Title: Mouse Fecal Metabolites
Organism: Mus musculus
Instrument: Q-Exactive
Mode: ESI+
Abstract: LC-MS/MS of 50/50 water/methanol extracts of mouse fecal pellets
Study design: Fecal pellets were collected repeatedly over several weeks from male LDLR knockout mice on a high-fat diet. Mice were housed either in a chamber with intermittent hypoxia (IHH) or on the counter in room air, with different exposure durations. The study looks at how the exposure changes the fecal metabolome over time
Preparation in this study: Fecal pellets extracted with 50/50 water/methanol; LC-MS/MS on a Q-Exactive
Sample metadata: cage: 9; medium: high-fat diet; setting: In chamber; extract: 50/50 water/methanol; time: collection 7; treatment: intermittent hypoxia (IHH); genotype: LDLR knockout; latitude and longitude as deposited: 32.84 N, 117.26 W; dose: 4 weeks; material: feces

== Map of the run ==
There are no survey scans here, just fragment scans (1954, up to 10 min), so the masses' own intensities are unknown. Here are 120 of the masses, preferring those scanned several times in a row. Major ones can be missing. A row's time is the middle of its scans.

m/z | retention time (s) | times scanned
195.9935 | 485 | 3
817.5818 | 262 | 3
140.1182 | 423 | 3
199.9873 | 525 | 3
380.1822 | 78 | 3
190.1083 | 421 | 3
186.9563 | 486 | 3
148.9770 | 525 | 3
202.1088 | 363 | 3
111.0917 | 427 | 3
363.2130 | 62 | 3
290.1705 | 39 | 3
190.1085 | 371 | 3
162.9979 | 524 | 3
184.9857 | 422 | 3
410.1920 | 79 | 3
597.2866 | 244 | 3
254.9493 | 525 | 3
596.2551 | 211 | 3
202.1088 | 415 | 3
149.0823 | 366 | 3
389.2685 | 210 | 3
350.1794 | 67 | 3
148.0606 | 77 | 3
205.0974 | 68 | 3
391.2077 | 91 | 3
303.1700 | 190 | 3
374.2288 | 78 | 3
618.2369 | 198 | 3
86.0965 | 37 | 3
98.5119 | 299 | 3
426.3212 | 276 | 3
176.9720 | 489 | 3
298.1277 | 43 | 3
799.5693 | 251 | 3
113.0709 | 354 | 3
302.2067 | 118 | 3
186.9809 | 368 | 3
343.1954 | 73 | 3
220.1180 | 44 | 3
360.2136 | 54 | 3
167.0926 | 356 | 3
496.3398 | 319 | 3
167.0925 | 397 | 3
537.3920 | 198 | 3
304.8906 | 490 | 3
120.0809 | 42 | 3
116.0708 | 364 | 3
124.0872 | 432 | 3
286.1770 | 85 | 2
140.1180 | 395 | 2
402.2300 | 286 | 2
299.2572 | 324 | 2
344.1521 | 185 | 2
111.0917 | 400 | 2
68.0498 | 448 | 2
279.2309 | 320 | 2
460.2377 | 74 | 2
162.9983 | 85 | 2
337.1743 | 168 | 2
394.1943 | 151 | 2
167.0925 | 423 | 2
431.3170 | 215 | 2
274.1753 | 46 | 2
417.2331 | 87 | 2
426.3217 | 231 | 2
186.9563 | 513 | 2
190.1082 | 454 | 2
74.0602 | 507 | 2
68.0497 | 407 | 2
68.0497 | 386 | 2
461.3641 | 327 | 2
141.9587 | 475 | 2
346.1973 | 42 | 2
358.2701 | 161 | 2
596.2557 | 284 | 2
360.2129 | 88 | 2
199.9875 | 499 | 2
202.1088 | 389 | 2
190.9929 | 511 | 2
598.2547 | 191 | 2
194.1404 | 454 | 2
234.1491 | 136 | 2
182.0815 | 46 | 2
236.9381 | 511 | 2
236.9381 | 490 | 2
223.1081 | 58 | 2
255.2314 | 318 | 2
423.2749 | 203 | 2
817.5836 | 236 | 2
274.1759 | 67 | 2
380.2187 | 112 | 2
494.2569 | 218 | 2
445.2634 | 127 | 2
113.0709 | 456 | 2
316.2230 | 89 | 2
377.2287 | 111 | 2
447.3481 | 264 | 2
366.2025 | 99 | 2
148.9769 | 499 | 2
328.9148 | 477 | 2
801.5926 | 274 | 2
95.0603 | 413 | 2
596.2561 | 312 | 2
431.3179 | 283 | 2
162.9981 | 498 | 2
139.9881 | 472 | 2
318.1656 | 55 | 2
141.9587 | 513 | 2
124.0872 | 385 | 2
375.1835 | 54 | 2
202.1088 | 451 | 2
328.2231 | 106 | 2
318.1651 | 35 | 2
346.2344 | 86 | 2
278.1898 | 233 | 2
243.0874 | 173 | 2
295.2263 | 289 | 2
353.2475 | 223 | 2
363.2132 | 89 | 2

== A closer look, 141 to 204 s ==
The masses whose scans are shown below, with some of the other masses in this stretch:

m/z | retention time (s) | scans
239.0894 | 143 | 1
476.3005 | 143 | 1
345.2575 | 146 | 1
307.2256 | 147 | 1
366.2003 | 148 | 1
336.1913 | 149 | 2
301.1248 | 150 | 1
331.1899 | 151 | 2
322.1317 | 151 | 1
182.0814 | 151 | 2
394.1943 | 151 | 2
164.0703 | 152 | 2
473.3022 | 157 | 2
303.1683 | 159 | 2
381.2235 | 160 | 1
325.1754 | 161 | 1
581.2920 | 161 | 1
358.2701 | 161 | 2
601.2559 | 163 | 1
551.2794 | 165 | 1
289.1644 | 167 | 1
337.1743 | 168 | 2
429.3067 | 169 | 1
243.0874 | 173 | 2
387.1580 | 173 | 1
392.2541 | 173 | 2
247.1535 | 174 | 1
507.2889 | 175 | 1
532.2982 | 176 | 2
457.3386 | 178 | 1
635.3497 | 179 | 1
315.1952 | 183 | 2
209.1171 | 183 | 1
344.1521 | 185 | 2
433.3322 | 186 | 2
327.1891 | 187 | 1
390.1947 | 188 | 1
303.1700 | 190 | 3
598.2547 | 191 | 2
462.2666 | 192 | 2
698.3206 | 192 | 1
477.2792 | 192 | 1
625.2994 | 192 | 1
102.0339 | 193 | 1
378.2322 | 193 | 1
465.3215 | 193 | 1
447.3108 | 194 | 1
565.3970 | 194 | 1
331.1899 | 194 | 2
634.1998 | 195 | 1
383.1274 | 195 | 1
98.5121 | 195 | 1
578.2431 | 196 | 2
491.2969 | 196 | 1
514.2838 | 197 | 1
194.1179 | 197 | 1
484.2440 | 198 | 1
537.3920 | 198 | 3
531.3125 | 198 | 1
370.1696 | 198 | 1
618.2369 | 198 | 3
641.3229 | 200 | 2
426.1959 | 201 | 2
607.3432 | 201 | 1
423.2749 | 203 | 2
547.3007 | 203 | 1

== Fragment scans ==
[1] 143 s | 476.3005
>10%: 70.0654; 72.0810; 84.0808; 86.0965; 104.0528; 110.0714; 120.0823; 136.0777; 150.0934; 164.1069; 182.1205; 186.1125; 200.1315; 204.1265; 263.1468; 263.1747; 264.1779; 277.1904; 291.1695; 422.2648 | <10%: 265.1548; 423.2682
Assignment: Low-mass fragments fit 86.0965 C5H12N+, 84.0808 C5H10N+, 72.0810 C4H10N+, 70.0654 C4H8N+. Commonly read as 86.0965 (leucine or isoleucine immonium), 70.0654 (proline immonium), though other structures fit. Formula: undetermined. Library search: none.

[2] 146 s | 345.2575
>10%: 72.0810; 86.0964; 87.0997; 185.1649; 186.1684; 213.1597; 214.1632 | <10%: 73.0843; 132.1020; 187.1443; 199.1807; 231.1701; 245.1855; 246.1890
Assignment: Low-mass fragments fit 86.0964 C5H12N+, 72.0810 C4H10N+. Commonly read as 86.0964 (leucine or isoleucine immonium), though other structures fit. Formula: undetermined. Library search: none.

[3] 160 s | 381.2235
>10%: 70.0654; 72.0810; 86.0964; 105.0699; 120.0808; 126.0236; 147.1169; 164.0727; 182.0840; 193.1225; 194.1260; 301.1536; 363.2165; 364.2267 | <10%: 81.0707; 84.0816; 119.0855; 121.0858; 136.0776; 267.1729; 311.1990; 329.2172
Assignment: Low-mass fragments fit 147.1169 C11H15+, 120.0808 C8H10N+, 119.0855 C9H11+, 105.0699 C8H9+, 86.0964 C5H12N+, 84.0816 C5H10N+, 81.0707 C6H9+, 72.0810 C4H10N+, 70.0654 C4H8N+. Commonly read as 120.0808 (phenylalanine immonium), 86.0964 (leucine or isoleucine immonium), 70.0654 (proline immonium), though other structures fit. Formula: undetermined. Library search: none.

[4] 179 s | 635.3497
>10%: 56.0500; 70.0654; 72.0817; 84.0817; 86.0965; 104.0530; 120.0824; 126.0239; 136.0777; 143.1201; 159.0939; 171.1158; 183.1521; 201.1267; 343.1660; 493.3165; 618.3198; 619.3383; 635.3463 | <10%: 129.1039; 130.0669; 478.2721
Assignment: Low-mass fragments fit 86.0965 C5H12N+, 84.0817 C5H10N+, 72.0817 C4H10N+, 70.0654 C4H8N+, 56.0500 C3H6N+. Commonly read as 86.0965 (leucine or isoleucine immonium), 70.0654 (proline immonium), though other structures fit. Formula: undetermined. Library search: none.

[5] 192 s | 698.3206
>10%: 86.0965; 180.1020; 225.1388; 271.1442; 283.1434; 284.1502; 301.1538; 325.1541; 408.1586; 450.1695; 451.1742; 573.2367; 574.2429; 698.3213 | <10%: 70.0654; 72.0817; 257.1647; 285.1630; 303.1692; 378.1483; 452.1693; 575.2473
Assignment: C35H48N5O8S+; most likely C35H47N5O8S as [M+H]+. No structure assigned. Confidence 0.85. Class: Tetrapyrroles and derivatives.
Assigned peaks: 698.3213: C35H48N5O8S+ precursor; 574.2429: C33H36NO8+; 573.2367: C28H37N4O7S+ loss of C7H11NO; 452.1693: C25H26NO7+; 450.1695: C21H28N3O6S+; 408.1586: C19H26N3O5S+; 303.1692: C17H23N2O3+; 257.1647: C16H21N2O+; 180.1020: C10H14NO2+; 86.0965: C5H12N+; 72.0817: C4H10N+; 70.0654: C4H8N+

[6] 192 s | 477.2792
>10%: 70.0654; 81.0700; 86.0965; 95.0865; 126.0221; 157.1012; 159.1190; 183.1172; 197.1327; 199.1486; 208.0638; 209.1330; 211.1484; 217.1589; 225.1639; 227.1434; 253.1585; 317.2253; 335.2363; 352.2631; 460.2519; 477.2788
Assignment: Mass differences fit NH3 to 460.2519. Low-mass fragments fit 157.1012 C12H13+, 95.0865 C7H11+, 86.0965 C5H12N+, 81.0700 C6H9+, 70.0654 C4H8N+. Commonly read as 86.0965 (leucine or isoleucine immonium), 70.0654 (proline immonium), though other structures fit. Formula candidates: C26H41N2O4S+, score 0.33. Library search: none.

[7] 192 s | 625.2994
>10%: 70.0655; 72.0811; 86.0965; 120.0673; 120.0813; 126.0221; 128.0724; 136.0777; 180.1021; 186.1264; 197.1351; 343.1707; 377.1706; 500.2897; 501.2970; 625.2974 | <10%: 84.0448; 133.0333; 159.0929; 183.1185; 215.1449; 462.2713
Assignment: Low-mass fragments fit 120.0813 C8H10N+, 86.0965 C5H12N+, 84.0448 C4H6NO+, 72.0811 C4H10N+, 70.0655 C4H8N+. Commonly read as 120.0813 (phenylalanine immonium), 86.0965 (leucine or isoleucine immonium), 70.0655 (proline immonium), though other structures fit. Formula: undetermined. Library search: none.

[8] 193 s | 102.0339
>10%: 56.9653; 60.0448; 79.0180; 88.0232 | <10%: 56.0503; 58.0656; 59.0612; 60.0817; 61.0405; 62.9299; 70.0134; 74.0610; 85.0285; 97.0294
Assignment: Formula: undetermined. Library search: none.

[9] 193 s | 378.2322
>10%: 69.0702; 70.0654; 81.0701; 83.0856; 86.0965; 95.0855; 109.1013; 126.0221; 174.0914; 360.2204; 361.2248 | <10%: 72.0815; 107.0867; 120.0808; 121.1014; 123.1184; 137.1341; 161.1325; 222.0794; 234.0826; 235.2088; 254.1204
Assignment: A weak lead: FA 16:1;O amide of taurine, C18H35NO5S, [M+H]+. Confidence 0.67.
Assigned peaks: 360.2204: C18H34NO4S+ loss of H2O; 222.0794: C8H16NO4S+ loss of C10H20O; 174.0914: C11H12NO+; 161.1325: C12H17+; 126.0221: C2H8NO3S+; 121.1014: C9H13+; 120.0808: C8H10N+; 109.1013: C8H13+; 95.0855: C7H11+; 86.0965: C5H12N+; 83.0856: C6H11+; 81.0701: C6H9+; 72.0815: C4H10N+; 70.0654: C4H8N+; 69.0702: C5H9+

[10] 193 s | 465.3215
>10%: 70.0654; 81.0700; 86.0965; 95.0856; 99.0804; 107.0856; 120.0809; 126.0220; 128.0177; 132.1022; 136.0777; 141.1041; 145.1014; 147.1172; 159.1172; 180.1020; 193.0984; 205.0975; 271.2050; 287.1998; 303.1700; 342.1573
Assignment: Low-mass fragments fit 159.1172 C12H15+, 147.1172 C11H15+, 145.1014 C11H13+, 120.0809 C8H10N+, 107.0856 C8H11+, 95.0856 C7H11+, 86.0965 C5H12N+, 81.0700 C6H9+, 70.0654 C4H8N+. Commonly read as 120.0809 (phenylalanine immonium), 86.0965 (leucine or isoleucine immonium), 70.0654 (proline immonium), though other structures fit. Formula: undetermined. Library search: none.

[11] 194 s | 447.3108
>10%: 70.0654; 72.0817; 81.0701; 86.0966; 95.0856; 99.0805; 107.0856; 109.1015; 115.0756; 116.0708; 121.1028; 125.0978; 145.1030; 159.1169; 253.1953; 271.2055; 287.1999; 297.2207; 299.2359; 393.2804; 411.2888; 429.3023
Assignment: Mass differences fit H2O to 429.3023, 2 H2O to 411.2888, 3 H2O to 393.2804. Low-mass fragments fit 159.1169 C12H15+, 116.0708 C5H10NO2+, 109.1015 C8H13+, 107.0856 C8H11+, 95.0856 C7H11+, 86.0966 C5H12N+, 81.0701 C6H9+, 72.0817 C4H10N+, 70.0654 C4H8N+. Commonly read as 86.0966 (leucine or isoleucine immonium), 70.0654 (proline immonium), though other structures fit. Formula: undetermined. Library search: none.

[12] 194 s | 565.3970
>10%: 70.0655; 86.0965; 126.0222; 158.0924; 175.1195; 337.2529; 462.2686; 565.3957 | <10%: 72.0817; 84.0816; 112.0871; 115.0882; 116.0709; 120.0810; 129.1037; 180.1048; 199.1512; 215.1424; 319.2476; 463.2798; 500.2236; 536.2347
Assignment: Likely Arg-CA, CC(CCC(=O)NC(CCCNC(=N)N)C(=O)O)C1CCC2C3C(O)CC4CC(O)CCC4(C)C3CC(O)C12C or a close isomer (C30H52N4O6, [M+H]+). Confidence 0.82. Class: Steroids and steroid derivatives.
Assigned peaks: 565.3957: C30H53N4O6+ precursor; 463.2798: C25H39N2O6+ loss of C5H14N2; 215.1424: C15H19O+; 175.1195: C6H15N4O2+; 158.0924: C6H12N3O2+; 120.0810: C8H10N+; 116.0709: C5H10NO2+; 112.0871: C5H10N3+; 86.0965: C5H12N+; 84.0816: C5H10N+; 72.0817: C4H10N+; 70.0655: C4H8N+

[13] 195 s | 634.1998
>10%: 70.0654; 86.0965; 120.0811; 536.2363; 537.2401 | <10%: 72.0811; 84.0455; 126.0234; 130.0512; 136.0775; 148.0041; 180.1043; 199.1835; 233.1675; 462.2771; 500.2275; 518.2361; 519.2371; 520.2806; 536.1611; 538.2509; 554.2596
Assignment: Low-mass fragments fit 120.0811 C8H10N+, 86.0965 C5H12N+, 84.0455 C4H6NO+, 72.0811 C4H10N+, 70.0654 C4H8N+. Commonly read as 86.0965 (leucine or isoleucine immonium), 70.0654 (proline immonium), though other structures fit. Formula: undetermined. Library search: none.

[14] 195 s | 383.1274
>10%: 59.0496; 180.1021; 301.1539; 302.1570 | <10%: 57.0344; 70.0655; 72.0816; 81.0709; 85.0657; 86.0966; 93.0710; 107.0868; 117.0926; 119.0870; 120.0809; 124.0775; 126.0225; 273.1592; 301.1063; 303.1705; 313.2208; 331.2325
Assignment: Low-mass fragments fit 86.0966 C5H12N+, 59.0496 C3H7O+. Formula: undetermined. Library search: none.

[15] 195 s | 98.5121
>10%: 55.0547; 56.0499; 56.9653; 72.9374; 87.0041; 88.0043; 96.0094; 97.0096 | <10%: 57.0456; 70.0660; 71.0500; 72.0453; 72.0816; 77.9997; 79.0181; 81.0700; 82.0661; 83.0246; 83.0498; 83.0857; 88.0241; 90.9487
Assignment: Formula: undetermined. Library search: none.

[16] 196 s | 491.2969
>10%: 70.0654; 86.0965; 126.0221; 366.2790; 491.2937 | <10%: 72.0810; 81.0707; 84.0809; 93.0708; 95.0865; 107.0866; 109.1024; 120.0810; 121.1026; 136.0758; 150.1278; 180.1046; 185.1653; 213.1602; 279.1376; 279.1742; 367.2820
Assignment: Low-mass fragments fit 150.1278 C10H16N+, 120.0810 C8H10N+, 107.0866 C8H11+, 95.0865 C7H11+, 93.0708 C7H9+, 86.0965 C5H12N+, 84.0809 C5H10N+, 81.0707 C6H9+, 72.0810 C4H10N+, 70.0654 C4H8N+. Commonly read as 120.0810 (phenylalanine immonium), 86.0965 (leucine or isoleucine immonium), 84.0809 (lysine or pipecolate immonium), though other structures fit. Formula: undetermined. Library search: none.

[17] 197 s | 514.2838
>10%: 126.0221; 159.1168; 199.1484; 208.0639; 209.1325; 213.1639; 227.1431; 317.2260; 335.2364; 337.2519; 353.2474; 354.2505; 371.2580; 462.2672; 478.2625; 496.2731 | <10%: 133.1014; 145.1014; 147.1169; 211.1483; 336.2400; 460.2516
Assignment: [M+H]+ of C26H43NO7S; best candidate, uncertain: 7-oxo-taurodeoxycholate, CC(CCC(=O)NCCS(=O)(=O)O)C1CCC2C3C(=O)CC4CC(O)CCC4(C)C3CC(O)C12C. Confidence 0.50. Class: Steroids and steroid derivatives.
Structure candidates for C26H43NO7S [M+H]+, most likely first: 7-oxo-taurodeoxycholate, CC(CCC(=O)NCCS(=O)(=O)O)C1CCC2C3C(=O)CC4CC(O)CCC4(C)C3CC(O)C12C, p=50%; not listed, p=50%
Assigned peaks: 496.2731: C26H42NO6S+ loss of H2O; 478.2625: C26H40NO5S+ loss of 2 H2O; 460.2516: C26H38NO4S+ loss of 3 H2O; 371.2580: C24H35O3+; 353.2474: C24H33O2+; 337.2519: C24H33O+; 335.2364: C24H31O+; 317.2260: C24H29+; 227.1431: C16H19O+; 213.1639: C16H21+; 211.1483: C16H19+; 209.1325: C16H17+; 208.0639: C7H14NO4S+; 199.1484: C15H19+; 159.1168: C12H15+; 147.1169: C11H15+; 145.1014: C11H13+; 133.1014: C10H13+; 126.0221: C2H8NO3S+

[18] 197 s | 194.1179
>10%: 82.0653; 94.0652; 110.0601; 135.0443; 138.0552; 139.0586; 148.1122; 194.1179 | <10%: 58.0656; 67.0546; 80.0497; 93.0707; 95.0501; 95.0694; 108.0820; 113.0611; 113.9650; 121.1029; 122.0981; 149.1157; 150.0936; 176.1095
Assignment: C11H16NO2+; most likely C11H15NO2 as [M+H]+. No structure assigned. Confidence 0.75.
Assigned peaks: 194.1179: C11H16NO2+ precursor; 148.1122: C10H14N+ loss of CH2O2; 138.0552: C7H8NO2+ loss of C4H8; 135.0443: C8H7O2+ loss of C3H9N; 110.0601: C6H8NO+ loss of C5H8O; 94.0652: C6H8N+ loss of C5H8O2; 82.0653: C5H8N+ loss of C6H8O2; 80.0497: C5H6N+ loss of C6H10O2; 67.0546: C5H7+ loss of C6H9NO2; 58.0656: C3H8N+ loss of C8H8O2

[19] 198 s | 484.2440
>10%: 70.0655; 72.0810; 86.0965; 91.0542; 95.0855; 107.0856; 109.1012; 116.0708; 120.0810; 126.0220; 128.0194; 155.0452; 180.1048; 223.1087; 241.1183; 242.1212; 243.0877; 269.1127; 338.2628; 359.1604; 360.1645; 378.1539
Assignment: Low-mass fragments fit 120.0810 C8H10N+, 116.0708 C5H10NO2+, 109.1012 C8H13+, 107.0856 C8H11+, 95.0855 C7H11+, 91.0542 C7H7+, 86.0965 C5H12N+, 72.0810 C4H10N+, 70.0655 C4H8N+. Commonly read as 120.0810 (phenylalanine immonium), 91.0542 (benzyl or tropylium), 86.0965 (leucine or isoleucine immonium), though other structures fit. Formula: undetermined. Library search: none.

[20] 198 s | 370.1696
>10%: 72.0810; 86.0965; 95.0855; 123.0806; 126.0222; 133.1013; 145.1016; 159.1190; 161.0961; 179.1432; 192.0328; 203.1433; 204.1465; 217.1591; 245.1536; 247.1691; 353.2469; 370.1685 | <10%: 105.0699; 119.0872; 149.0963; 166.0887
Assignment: Low-mass fragments fit 145.1016 C11H13+, 133.1013 C10H13+, 105.0699 C8H9+, 95.0855 C7H11+, 86.0965 C5H12N+, 72.0810 C4H10N+. Commonly read as 86.0965 (leucine or isoleucine immonium), though other structures fit. Formula: undetermined. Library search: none.

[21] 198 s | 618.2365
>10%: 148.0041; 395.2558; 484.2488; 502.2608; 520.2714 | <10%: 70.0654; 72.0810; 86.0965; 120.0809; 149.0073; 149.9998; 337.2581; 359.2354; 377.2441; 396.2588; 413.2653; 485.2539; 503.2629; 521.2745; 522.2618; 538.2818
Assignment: [M+Na]+ of C26H45NO10S2; a weak lead is 3-Sulfocholyltaurine, CC(CCC(=O)NCCS(=O)(=O)O)C1CCC2C3C(O)CC4CC(OS(=O)(=O)O)CCC4(C)C3CC(O)C12C or something close to it. Confidence 0.52.
Structure candidates for C26H45NO10S2 [M+Na]+, most likely first: 3-Sulfocholyltaurine, CC(CCC(=O)NCCS(=O)(=O)O)C1CCC2C3C(O)CC4CC(OS(=O)(=O)O)CCC4(C)C3CC(O)C12C, p=14%; CC(CCC(=O)NCCS(=O)(=O)O)C1CCC2C3C(OS(=O)(=O)O)CC4CC(O)CCC4(C)C3CC(O)C12C, p=9%; CC(CCC(=O)NCCS(=O)(=O)O)C1CCC2C3C(OS(=O)(=O)O)C(O)C4CC(O)CCC4(C)C3CCC12C, p=7%; not listed, p=70%
Assigned peaks: 538.2818: C26H45NNaO7S+ loss of SO3; 520.2714: C26H43NNaO6S+ loss of H2O4S; 86.0965: C5H12N+; 70.0654: C4H8N+

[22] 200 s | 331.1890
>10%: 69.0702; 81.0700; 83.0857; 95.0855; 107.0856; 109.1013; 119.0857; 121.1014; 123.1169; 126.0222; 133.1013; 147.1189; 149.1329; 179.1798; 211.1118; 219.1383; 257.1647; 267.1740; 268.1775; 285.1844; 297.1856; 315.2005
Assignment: Ion formula C20H27O4+; adduct and structure open. This scan alone may not settle the call. Confidence 0.97.
Assigned peaks: 285.1844: C19H25O2+ loss of CH2O2; 267.1740: C19H23O+ loss of CH2O2 + H2O; 219.1383: C14H19O2+ loss of C6H8O2; 211.1118: C15H15O+ loss of C5H12O3; 179.1798: C13H23+ loss of C7H4O4; 149.1329: C11H17+ loss of C9H10O4; 133.1013: C10H13+ loss of C10H14O4; 123.1169: C9H15+; 121.1014: C9H13+; 119.0857: C9H11+; 109.1013: C8H13+; 107.0856: C8H11+; 95.0855: C7H11+; 83.0857: C6H11+; 81.0700: C6H9+; 69.0702: C5H9+

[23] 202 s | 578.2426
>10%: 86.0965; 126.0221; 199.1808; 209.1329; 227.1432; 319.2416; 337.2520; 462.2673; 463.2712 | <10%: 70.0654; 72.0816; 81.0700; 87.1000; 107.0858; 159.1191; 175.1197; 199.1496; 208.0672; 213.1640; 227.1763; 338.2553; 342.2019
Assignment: Ion formula probably C26H44NO9S2+. This ion alone may not settle the call. Confidence 0.86.
Assigned peaks: 462.2673: C22H40NO9+ loss of C4H4S2; 337.2520: C24H33O+; 319.2416: C24H31+; 227.1432: C16H19O+; 213.1640: C16H21+; 209.1329: C16H17+; 199.1496: C15H19+; 126.0221: C2H8NO3S+; 107.0858: C8H11+; 86.0965: C5H12N+; 81.0700: C6H9+; 72.0816: C4H10N+; 70.0654: C4H8N+

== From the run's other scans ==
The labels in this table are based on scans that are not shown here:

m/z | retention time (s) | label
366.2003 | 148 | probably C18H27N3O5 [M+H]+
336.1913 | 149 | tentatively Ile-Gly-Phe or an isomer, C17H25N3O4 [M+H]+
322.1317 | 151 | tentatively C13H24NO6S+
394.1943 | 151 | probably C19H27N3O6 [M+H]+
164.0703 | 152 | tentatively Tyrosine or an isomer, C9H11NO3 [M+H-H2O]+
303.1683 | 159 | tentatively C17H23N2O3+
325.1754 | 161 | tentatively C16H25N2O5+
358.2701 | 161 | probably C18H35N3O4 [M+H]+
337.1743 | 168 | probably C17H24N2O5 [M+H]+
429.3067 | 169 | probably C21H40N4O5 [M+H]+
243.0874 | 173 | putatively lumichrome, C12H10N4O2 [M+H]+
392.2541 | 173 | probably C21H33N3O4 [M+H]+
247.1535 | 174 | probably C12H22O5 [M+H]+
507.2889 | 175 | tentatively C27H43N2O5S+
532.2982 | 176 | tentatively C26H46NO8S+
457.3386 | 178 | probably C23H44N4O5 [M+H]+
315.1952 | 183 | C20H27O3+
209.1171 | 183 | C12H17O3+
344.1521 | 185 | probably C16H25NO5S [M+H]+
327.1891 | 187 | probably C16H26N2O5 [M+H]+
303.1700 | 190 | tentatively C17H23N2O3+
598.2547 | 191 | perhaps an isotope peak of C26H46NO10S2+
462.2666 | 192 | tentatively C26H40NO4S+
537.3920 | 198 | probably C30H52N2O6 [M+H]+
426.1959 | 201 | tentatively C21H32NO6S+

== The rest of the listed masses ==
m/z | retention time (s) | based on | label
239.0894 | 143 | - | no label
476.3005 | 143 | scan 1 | no label
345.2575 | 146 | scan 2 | no label
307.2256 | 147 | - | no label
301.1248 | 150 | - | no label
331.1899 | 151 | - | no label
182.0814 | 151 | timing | probably [M+H]+ of the molecule that gives 164.0703 (tentatively Tyrosine or an isomer)
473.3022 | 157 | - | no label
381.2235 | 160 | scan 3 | no label
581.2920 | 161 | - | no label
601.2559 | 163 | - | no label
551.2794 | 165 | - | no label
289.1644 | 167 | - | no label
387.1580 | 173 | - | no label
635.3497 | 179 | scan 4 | no label
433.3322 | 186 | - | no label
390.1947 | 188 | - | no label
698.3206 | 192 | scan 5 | probably C35H47N5O8S [M+H]+
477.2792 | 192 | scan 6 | no label
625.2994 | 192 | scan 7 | no label
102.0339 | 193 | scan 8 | no label
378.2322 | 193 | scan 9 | tentatively FA 16:1;O amide of taurine, C18H35NO5S [M+H]+
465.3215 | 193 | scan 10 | no label
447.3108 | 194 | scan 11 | no label
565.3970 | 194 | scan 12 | likely Arg-CA or an isomer, C30H52N4O6 [M+H]+
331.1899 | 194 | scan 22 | probably C20H27O4+
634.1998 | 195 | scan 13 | no label
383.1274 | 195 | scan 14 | no label
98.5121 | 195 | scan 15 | no label
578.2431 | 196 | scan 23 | tentatively C26H44NO9S2+
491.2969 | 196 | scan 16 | no label
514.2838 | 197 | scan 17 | tentatively 7-oxo-taurodeoxycholate, C26H43NO7S [M+H]+
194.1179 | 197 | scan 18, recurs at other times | probably C11H15NO2 [M+H]+ (perhaps background, or a peak's tail)
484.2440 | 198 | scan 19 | no label
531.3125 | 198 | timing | probably [M+NH4]+ of the molecule that gives 514.2838 (tentatively 7-oxo-taurodeoxycholate)
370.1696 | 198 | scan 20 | no label
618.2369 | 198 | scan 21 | tentatively 3-Sulfocholyltaurine or an isomer, C26H45NO10S2 [M+Na]+
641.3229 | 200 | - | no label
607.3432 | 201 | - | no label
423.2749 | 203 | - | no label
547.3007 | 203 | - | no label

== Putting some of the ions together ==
- At 152 s, 2 masses probably come from one molecule, tentatively Tyrosine or an isomer (C9H11NO3): 164.0703 [M+H-H2O]+ and 182.0814 [M+H]+.
- At 197 s, 2 masses probably come from one molecule, tentatively 7-oxo-taurodeoxycholate (C26H43NO7S): 514.2838 [M+H]+ and 531.3125 [M+NH4]+.